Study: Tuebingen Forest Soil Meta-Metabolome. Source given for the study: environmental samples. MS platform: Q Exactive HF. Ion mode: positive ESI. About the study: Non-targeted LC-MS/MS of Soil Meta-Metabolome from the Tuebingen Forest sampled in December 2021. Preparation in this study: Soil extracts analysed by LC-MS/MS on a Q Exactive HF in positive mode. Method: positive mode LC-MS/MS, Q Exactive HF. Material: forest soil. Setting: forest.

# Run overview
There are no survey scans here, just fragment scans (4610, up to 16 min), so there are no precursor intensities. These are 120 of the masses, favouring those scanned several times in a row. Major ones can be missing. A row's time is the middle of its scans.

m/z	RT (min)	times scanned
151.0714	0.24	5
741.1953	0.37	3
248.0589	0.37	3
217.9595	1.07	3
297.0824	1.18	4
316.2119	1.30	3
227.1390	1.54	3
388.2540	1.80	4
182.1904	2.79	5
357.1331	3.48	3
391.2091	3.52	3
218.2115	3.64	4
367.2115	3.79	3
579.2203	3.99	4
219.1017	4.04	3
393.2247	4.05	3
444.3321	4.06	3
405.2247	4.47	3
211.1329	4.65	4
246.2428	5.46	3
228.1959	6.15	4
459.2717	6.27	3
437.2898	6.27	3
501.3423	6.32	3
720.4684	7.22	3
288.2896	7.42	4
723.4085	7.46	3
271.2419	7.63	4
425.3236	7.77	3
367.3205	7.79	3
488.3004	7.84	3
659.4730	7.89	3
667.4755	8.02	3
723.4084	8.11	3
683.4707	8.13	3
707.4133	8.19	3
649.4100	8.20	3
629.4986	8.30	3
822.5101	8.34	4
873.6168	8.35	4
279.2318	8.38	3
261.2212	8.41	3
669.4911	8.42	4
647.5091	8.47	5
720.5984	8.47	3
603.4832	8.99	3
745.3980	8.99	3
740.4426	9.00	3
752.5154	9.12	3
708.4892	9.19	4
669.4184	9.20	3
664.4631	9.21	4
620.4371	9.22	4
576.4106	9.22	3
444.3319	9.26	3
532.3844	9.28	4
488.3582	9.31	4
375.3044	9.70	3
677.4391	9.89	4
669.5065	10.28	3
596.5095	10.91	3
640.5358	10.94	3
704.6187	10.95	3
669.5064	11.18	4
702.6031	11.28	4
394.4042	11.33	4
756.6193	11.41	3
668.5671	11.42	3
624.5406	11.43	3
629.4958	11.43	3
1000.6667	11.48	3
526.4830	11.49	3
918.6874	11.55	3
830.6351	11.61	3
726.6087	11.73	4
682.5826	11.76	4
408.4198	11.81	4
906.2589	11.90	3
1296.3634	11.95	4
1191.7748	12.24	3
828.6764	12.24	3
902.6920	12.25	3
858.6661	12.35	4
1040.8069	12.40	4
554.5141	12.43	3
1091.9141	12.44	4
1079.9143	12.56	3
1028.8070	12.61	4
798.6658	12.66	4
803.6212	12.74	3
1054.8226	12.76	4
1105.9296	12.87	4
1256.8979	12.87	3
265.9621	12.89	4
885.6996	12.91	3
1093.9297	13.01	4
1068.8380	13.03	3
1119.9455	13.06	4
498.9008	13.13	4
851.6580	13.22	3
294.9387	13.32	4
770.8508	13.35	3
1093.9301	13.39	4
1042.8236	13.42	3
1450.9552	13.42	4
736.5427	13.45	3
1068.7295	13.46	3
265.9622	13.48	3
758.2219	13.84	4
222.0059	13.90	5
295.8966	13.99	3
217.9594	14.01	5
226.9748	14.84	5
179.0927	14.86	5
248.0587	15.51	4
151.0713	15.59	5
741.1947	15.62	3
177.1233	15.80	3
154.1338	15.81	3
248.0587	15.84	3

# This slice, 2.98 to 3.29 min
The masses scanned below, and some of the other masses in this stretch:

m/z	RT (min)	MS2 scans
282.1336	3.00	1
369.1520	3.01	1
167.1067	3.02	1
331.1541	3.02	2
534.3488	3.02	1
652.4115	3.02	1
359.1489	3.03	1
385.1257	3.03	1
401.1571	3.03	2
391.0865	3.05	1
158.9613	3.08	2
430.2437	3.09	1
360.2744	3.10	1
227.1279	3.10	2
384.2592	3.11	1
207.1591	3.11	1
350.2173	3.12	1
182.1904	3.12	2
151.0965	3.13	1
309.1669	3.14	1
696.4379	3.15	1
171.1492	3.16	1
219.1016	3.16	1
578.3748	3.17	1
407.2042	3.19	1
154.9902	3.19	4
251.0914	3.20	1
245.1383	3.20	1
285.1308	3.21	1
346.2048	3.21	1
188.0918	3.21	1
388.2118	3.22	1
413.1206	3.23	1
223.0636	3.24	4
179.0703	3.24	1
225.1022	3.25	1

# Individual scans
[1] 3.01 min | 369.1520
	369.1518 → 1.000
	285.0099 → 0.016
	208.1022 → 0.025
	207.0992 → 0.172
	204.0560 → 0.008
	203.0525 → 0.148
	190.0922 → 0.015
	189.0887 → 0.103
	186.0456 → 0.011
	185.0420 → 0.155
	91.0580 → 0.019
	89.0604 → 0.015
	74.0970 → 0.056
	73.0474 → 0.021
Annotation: Ion C16H26NaO8+, likely [M+Na]+ of C16H26O8; structure open. Another ion of the same compound would help confirm this. (p = 0.91).
Assigned peaks:
- 369.1518: precursor
- 207.0992: C10H16NaO3+
- 203.0525: C6H12NaO6+
- 189.0887: C10H14NaO2+
- 185.0420: C6H10NaO5+
- 89.0604: C4H9O2+

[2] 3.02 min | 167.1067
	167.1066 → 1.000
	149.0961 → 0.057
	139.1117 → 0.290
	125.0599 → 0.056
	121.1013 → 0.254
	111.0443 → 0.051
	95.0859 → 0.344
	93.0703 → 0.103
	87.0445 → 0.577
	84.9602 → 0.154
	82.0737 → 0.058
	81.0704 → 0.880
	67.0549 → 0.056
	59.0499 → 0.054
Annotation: The ion is C10H15O2+. (p = 1.00).
Assigned peaks:
- 167.1066: precursor
- 149.0961: C10H13O+
- 139.1117: C9H15O+
- 125.0599: C7H9O2+
- 111.0443: C6H7O2+
- 95.0859: C7H11+
- 93.0703: C7H9+
- 87.0445: C4H7O2+
- 81.0704: C6H9+
- 67.0549: C5H7+
- 59.0499: C3H7O+

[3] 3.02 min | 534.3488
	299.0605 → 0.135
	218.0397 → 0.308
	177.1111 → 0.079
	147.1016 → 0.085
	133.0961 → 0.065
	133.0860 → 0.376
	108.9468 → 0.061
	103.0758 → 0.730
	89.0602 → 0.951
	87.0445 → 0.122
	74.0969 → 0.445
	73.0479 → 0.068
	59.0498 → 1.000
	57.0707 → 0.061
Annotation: The ion is C23H52NO12+. (p = 0.99). Likely class: Organooxygen compounds.
Assigned peaks:
- 147.1016: C7H15O3+
- 103.0758: C5H11O2+
- 89.0602: C4H9O2+
- 87.0445: C4H7O2+
- 59.0498: C3H7O+
- 57.0707: C4H9+

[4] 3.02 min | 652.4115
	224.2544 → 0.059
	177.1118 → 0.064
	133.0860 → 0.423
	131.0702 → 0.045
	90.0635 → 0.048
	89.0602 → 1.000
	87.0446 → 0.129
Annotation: [M+NH4]+ of C28H58O15, probably HO-PEG14-OH, OCCOCCOCCOCCOCCOCCOCCOCCOCCOCCOCCOCCOCCOCCO. (p = 0.85). Likely class: Organooxygen compounds.
Structure candidates for C28H58O15 [M+NH4]+, most likely first:
- HO-PEG14-OH, OCCOCCOCCOCCOCCOCCOCCOCCOCCOCCOCCOCCOCCOCCO 85%
- other 15%
Assigned peaks:
- 177.1118: C8H17O4+ from *CCOCCOCCOCCO
- 131.0702: C6H11O3+
- 89.0602: C4H9O2+ from *CCOCCO
- 87.0446: C4H7O2+

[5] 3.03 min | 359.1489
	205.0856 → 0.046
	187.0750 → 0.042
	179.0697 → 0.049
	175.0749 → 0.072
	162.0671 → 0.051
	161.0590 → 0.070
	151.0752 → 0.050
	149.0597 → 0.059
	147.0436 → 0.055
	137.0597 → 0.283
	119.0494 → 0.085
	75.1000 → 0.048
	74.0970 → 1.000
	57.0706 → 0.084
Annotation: The ion is C20H23O6+. Much of the strong signal is not assigned to this ion.

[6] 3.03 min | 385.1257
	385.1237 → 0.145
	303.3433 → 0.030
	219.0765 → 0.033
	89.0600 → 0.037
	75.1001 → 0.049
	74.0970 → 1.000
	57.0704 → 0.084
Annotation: Comes out with scan 1, and the two masses fit one molecule, C16H26O8, as [M+Na]+ there and [M+K]+ here. Going by this scan only: Tentative composition C19H22NaO7+. Another ion of the same compound would help confirm this. Much of the strong signal is not assigned to this ion.

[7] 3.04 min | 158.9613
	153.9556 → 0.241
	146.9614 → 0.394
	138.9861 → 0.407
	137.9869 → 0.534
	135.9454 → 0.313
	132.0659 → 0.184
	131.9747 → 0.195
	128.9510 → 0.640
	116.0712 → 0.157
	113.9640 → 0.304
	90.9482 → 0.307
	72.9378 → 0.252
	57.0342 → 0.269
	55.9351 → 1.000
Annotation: Reads as salt cluster ion. (p = 0.80)

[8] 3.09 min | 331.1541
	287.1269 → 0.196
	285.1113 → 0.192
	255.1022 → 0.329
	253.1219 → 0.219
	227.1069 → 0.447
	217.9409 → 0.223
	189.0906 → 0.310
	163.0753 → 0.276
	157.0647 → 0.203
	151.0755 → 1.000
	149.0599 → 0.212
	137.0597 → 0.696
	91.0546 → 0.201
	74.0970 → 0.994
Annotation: Ion C19H23O5+, likely [M+H]+ of C19H22O5; structure open. (p = 0.91).
Assigned peaks:
- 255.1022: C16H15O3+
- 253.1219: C17H17O2+
- 227.1069: C15H15O2+
- 189.0906: C12H13O2+
- 163.0753: C10H11O2+
- 157.0647: C11H9O+
- 151.0755: C9H11O2+
- 149.0599: C9H9O2+
- 137.0597: C8H9O2+
- 91.0546: C7H7+

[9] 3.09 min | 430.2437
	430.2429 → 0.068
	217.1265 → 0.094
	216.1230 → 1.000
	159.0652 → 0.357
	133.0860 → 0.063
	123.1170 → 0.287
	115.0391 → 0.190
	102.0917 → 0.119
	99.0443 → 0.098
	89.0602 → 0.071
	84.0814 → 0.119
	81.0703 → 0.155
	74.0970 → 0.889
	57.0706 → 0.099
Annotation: Tentatively COC(=O)CCC(=O)OCCN1C(C)(C)CC(OC(=O)CCC(=O)OC)CC1(C)C or a related isomer (C21H35NO8, [M+H]+). (p = 0.51).
Assigned peaks:
- 430.2429: precursor
- 216.1230: C10H18NO4+
- 159.0652: C7H11O4+
- 115.0391: C5H7O3+
- 102.0917: C5H12NO+
- 99.0443: C5H7O2+
- 89.0602: C4H9O2+
- 84.0814: C5H10N+
- 81.0703: C6H9+
- 74.0970: C4H12N+
- 57.0706: C4H9+

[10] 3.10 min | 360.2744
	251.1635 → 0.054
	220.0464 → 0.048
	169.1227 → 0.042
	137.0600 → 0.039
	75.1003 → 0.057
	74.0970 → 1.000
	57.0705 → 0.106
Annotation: Tentative composition C19H38NO5+. (p = 0.58).
Assigned peaks:
- 169.1227: C10H17O2+
- 74.0970: C4H12N+
- 57.0705: C4H9+

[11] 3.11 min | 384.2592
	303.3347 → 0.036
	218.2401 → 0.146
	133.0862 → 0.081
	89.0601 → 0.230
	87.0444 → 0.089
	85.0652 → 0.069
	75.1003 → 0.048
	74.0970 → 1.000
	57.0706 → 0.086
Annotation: Fragments with one fitting formula: 89.0601 C4H9O2+, 87.0444 C4H7O2+, 85.0652 C5H9O+. No confident formula. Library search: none.

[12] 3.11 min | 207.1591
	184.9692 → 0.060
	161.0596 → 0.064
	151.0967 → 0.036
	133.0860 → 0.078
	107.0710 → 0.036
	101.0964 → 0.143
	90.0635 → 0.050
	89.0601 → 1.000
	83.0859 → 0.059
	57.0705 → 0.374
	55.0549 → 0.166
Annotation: [M+H]+ of C10H22O4, probably Triethylene glycol monobutyl ether, CCCCOCCOCCOCCO. (p = 0.89). Likely class: Organooxygen compounds.
Structure candidates for C10H22O4 [M+H]+, most likely first:
- Triethylene glycol monobutyl ether, CCCCOCCOCCOCCO 89%
- other 11%
Assigned peaks:
- 101.0964: C6H13O+ from *CCOCCCC
- 89.0601: C4H9O2+ from *CCOCCO
- 83.0859: C6H11+
- 57.0705: C4H9+ from *CCCC
- 55.0549: C4H7+

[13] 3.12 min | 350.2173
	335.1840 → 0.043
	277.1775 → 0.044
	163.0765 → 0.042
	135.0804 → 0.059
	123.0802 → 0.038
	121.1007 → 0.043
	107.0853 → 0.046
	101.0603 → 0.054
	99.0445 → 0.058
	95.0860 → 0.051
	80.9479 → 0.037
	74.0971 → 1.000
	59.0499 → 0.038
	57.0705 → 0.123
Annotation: Tentative composition C16H32NO7+. (p = 0.72).
Assigned peaks:
- 163.0765: C10H11O2+
- 135.0804: C9H11O+
- 107.0853: C8H11+
- 101.0603: C5H9O2+
- 99.0445: C5H7O2+
- 95.0860: C7H11+
- 74.0971: C4H12N+
- 57.0705: C4H9+

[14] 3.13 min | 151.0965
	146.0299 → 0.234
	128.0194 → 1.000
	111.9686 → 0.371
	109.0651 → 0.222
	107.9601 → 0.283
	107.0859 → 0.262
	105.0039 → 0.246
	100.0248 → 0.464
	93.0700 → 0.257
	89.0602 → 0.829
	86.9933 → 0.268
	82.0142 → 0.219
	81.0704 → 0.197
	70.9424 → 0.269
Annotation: Tentative composition C6H15O4+. Much of the strong signal is not assigned to this ion.

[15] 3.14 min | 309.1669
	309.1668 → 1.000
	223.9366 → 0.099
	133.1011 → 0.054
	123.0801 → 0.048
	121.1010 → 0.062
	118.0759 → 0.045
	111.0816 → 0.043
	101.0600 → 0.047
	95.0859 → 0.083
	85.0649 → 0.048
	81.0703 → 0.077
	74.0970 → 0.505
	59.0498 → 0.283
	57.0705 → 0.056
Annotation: Fragments with one fitting formula: 123.0801 C8H11O+, 101.0600 C5H9O2+, 95.0859 C7H11+, 85.0649 C5H9O+, 81.0703 C6H9+, 74.0970 C4H12N+. No confident formula. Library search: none.

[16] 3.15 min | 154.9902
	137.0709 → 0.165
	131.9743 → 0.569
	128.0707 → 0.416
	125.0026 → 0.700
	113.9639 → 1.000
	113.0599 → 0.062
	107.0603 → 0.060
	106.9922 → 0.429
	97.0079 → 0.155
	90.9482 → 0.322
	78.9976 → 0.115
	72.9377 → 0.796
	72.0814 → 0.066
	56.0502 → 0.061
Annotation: Likely iron adduct ion: FeC4H7N2O+. (p = 0.90)

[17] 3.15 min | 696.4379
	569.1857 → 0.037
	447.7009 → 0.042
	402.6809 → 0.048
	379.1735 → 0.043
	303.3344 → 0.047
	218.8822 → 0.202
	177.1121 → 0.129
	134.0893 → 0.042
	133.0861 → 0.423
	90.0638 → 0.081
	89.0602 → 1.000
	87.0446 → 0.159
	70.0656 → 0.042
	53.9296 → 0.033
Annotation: [M+NH4]+ of C30H62O16, probably HO-PEG15-OH, OCCOCCOCCOCCOCCOCCOCCOCCOCCOCCOCCOCCOCCOCCOCCO. (p = 0.86). Likely class: Organooxygen compounds.
Structure candidates for C30H62O16 [M+NH4]+, most likely first:
- HO-PEG15-OH, OCCOCCOCCOCCOCCOCCOCCOCCOCCOCCOCCOCCOCCOCCOCCO 86%
- other 14%
Assigned peaks:
- 177.1121: C8H17O4+ from *CCOCCOCCOCCO
- 89.0602: C4H9O2+ from *CCOCCO
- 87.0446: C4H7O2+

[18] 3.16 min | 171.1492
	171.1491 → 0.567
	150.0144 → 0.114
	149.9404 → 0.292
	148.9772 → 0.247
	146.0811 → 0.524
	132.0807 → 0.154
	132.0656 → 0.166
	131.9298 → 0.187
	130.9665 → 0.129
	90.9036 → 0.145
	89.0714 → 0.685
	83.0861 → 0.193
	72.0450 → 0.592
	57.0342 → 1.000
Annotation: Ion C9H19N2O+, likely [M+H]+ of C9H18N2O; structure open. (p = 0.81).
Assigned peaks:
- 171.1491: precursor
- 89.0714: C3H9N2O+
- 83.0861: C6H11+
- 72.0450: C3H6NO+
- 57.0342: C3H5O+

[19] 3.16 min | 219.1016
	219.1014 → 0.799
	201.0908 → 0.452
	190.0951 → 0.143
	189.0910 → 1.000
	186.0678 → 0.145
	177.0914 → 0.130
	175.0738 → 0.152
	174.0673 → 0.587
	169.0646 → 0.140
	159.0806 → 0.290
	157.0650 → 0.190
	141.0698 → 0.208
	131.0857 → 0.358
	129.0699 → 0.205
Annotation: The ion is C13H15O3+. (p = 1.00).
Assigned peaks:
- 219.1014: precursor
- 201.0908: C13H13O2+
- 189.0910: C12H13O2+
- 186.0678: C12H10O2+•
- 177.0914: C11H13O2+
- 174.0673: C11H10O2+•
- 169.0646: C12H9O+
- 159.0806: C11H11O+
- 157.0650: C11H9O+
- 141.0698: C11H9+
- 131.0857: C10H11+
- 129.0699: C10H9+

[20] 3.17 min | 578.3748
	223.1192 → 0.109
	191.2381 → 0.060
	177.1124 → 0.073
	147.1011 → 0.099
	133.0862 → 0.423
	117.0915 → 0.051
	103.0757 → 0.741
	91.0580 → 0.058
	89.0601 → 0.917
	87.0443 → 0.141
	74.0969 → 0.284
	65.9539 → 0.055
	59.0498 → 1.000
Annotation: The ion is C25H56NO13+. (p = 0.99).
Assigned peaks:
- 177.1124: C8H17O4+
- 147.1011: C7H15O3+
- 117.0915: C6H13O2+
- 103.0757: C5H11O2+
- 89.0601: C4H9O2+
- 87.0443: C4H7O2+
- 59.0498: C3H7O+

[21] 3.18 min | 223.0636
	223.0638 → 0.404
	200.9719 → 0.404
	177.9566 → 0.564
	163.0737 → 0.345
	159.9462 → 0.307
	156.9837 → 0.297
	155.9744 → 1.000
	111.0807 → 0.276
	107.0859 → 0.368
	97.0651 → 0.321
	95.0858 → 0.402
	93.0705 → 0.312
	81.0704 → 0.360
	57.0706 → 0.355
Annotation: Fragments with one fitting formula: 111.0807 C7H11O+, 107.0859 C8H11+, 97.0651 C6H9O+, 95.0858 C7H11+, 81.0704 C6H9+. No confident formula. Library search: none.

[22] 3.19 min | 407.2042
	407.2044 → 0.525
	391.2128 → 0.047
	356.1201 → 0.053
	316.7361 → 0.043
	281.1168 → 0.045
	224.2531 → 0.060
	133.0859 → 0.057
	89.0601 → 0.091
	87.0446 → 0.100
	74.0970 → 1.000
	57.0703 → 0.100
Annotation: Tentative composition C20H32NaO7+. A better scan would help confirm this. Much of the strong signal is not assigned to this ion.

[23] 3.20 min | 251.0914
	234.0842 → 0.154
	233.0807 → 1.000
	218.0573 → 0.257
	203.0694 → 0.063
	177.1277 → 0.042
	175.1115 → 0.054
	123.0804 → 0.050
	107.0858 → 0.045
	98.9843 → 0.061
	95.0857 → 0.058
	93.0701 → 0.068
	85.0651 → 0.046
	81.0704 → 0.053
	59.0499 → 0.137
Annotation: Ion C13H15O5+, likely [M+H]+ of C13H14O5; structure open. (p = 0.99).
Structure candidates for C13H14O5 [M+H]+, most likely first:
- Phomarcticone A, COc1cc(O)c(CCO)c2oc(C)cc(=O)c12 11%
- Citrinin, CC1=C2C(=COC(C)C2C)C(=O)C(C(=O)O)=C1O 6%
- COc1c(CO)c(O)c2c(=O)cc(C)oc2c1C (in silico) 5%
- other 78%
Assigned peaks:
- 233.0807: C13H13O4+
- 218.0573: C12H10O4+•
- 123.0804: C8H11O+
- 107.0858: C8H11+
- 95.0857: C7H11+
- 93.0701: C7H9+
- 85.0651: C5H9O+
- 81.0704: C6H9+
- 59.0499: C3H7O+

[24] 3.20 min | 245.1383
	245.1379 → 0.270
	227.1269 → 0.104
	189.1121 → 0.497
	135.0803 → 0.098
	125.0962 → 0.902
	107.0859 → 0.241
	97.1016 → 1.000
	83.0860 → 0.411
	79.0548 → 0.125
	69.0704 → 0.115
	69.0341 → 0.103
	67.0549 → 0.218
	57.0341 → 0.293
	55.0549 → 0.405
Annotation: The ion is C12H21O5+. (p = 1.00).
Assigned peaks:
- 245.1379: precursor
- 189.1121: C9H17O4+
- 135.0803: C9H11O+
- 125.0962: C8H13O+
- 107.0859: C8H11+
- 97.1016: C7H13+
- 83.0860: C6H11+
- 79.0548: C6H7+
- 69.0704: C5H9+
- 69.0341: C4H5O+
- 67.0549: C5H7+
- 57.0341: C3H5O+
- 55.0549: C4H7+

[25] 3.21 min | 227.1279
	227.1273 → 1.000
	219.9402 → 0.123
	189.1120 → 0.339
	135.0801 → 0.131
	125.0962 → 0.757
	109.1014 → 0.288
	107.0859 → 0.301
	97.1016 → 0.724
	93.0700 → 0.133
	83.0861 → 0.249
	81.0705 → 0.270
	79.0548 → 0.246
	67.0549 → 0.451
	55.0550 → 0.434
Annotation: The ion is C12H19O4+. (p = 0.99).
Assigned peaks:
- 227.1273: precursor
- 189.1120: C9H17O4+
- 135.0801: C9H11O+
- 125.0962: C8H13O+
- 109.1014: C8H13+
- 107.0859: C8H11+
- 97.1016: C7H13+
- 93.0700: C7H9+
- 83.0861: C6H11+
- 81.0705: C6H9+
- 79.0548: C6H7+
- 67.0549: C5H7+
- 55.0550: C4H7+

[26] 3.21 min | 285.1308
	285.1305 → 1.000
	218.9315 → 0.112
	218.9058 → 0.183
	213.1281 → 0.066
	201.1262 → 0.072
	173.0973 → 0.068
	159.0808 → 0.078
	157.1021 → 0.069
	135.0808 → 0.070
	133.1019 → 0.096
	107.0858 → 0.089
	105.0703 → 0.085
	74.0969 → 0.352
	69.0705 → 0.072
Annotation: Fragments with one fitting formula: 135.0808 C9H11O+, 107.0858 C8H11+, 105.0703 C8H9+, 74.0969 C4H12N+. No confident formula. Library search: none.

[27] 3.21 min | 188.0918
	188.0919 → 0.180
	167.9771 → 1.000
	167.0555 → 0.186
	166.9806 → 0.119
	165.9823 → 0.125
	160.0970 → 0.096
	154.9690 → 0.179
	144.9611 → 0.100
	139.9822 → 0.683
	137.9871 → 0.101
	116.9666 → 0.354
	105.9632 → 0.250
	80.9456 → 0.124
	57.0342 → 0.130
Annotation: Fragments with one fitting formula: 160.0970 C7H14NO3+. No confident formula. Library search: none.

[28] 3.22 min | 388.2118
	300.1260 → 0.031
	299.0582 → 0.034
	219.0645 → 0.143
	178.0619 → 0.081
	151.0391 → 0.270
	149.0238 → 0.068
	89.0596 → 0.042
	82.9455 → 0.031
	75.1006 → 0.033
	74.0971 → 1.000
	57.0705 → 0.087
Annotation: Tentative composition C22H30NO5+. (p = 0.58).
Assigned peaks:
- 219.0645: C12H11O4+
- 151.0391: C8H7O3+
- 149.0238: C8H5O3+
- 57.0705: C4H9+

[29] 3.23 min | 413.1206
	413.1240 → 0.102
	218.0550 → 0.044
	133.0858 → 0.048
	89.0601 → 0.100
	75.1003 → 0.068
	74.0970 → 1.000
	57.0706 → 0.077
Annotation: Tentative composition C20H22NaO8+. Another ion of the same compound would help confirm this. Much of the strong signal is not assigned to this ion.

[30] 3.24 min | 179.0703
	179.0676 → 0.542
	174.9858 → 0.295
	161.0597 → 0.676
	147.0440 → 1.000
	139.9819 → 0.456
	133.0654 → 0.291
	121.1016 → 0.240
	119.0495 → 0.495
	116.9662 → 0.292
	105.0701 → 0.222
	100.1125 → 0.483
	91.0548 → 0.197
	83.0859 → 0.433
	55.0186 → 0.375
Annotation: Losses from the precursor: H2O to 161.0597, CH4O to 147.0440, CH2O2 to 133.0654, C2H4O2 to 119.0495. Fragments with one fitting formula: 105.0701 C8H9+, 100.1125 C6H14N+, 91.0548 C7H7+. No confident formula. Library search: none.

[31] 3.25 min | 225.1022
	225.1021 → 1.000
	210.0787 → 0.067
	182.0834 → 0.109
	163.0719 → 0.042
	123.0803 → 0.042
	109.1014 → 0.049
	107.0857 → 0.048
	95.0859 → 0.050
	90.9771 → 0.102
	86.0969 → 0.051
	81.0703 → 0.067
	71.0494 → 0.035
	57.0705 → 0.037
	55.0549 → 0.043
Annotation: Tentative composition C14H13N2O+.

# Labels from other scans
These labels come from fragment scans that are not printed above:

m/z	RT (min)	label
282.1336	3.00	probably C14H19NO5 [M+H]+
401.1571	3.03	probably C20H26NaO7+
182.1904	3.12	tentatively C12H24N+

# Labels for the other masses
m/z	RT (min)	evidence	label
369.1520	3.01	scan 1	probably C16H26O8 [M+Na]+
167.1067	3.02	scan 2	C10H15O2+
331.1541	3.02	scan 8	probably C19H22O5 [M+H]+
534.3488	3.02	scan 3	C23H52NO12+
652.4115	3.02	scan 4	likely HO-PEG14-OH, C28H58O15 [M+NH4]+, usually a lab contaminant
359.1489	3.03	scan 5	probably C20H23O6+ (the spectrum may be mixed)
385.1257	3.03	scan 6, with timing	tentatively C19H22NaO7+ (the spectrum may be mixed), though it may just be [M+K]+ of the molecule that gives 369.1520 (C16H26O8)
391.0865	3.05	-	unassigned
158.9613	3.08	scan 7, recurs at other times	probably a salt cluster ion (perhaps background, or a peak's tail)
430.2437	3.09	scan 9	tentatively COC(=O)CCC(=O)OCCN1C(C)(C)CC(OC(=O)CCC(=O)OC)CC1(C)C or an isomer, C21H35NO8 [M+H]+, usually a lab contaminant
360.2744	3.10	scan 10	tentatively C19H38NO5+
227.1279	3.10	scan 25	C12H19O4+
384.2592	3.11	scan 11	unassigned
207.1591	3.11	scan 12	likely Triethylene glycol monobutyl ether, C10H22O4 [M+H]+, usually a lab contaminant
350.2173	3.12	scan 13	tentatively C16H32NO7+
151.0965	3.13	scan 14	tentatively C6H15O4+ (the spectrum may be mixed)
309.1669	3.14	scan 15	unassigned
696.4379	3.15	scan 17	likely HO-PEG15-OH, C30H62O16 [M+NH4]+, usually a lab contaminant
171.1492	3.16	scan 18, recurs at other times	probably C9H18N2O [M+H]+ (perhaps background, or a peak's tail)
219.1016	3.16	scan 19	C13H15O3+
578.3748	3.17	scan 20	C25H56NO13+
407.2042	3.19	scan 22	tentatively C20H32NaO7+ (the spectrum may be mixed)
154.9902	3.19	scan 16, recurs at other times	probably an iron adduct ion (perhaps background, or a peak's tail)
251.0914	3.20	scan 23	probably C13H14O5 [M+H]+
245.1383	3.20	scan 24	C12H21O5+
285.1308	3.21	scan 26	unassigned
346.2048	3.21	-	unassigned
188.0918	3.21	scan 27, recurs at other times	unassigned (perhaps background, or a peak's tail)
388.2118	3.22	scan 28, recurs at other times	tentatively C22H30NO5+ (perhaps background, or a peak's tail)
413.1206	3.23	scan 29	tentatively C20H22NaO8+ (the spectrum may be mixed)
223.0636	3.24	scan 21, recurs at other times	unassigned (perhaps background, or a peak's tail)
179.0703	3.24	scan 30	unassigned
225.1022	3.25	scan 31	tentatively C14H13N2O+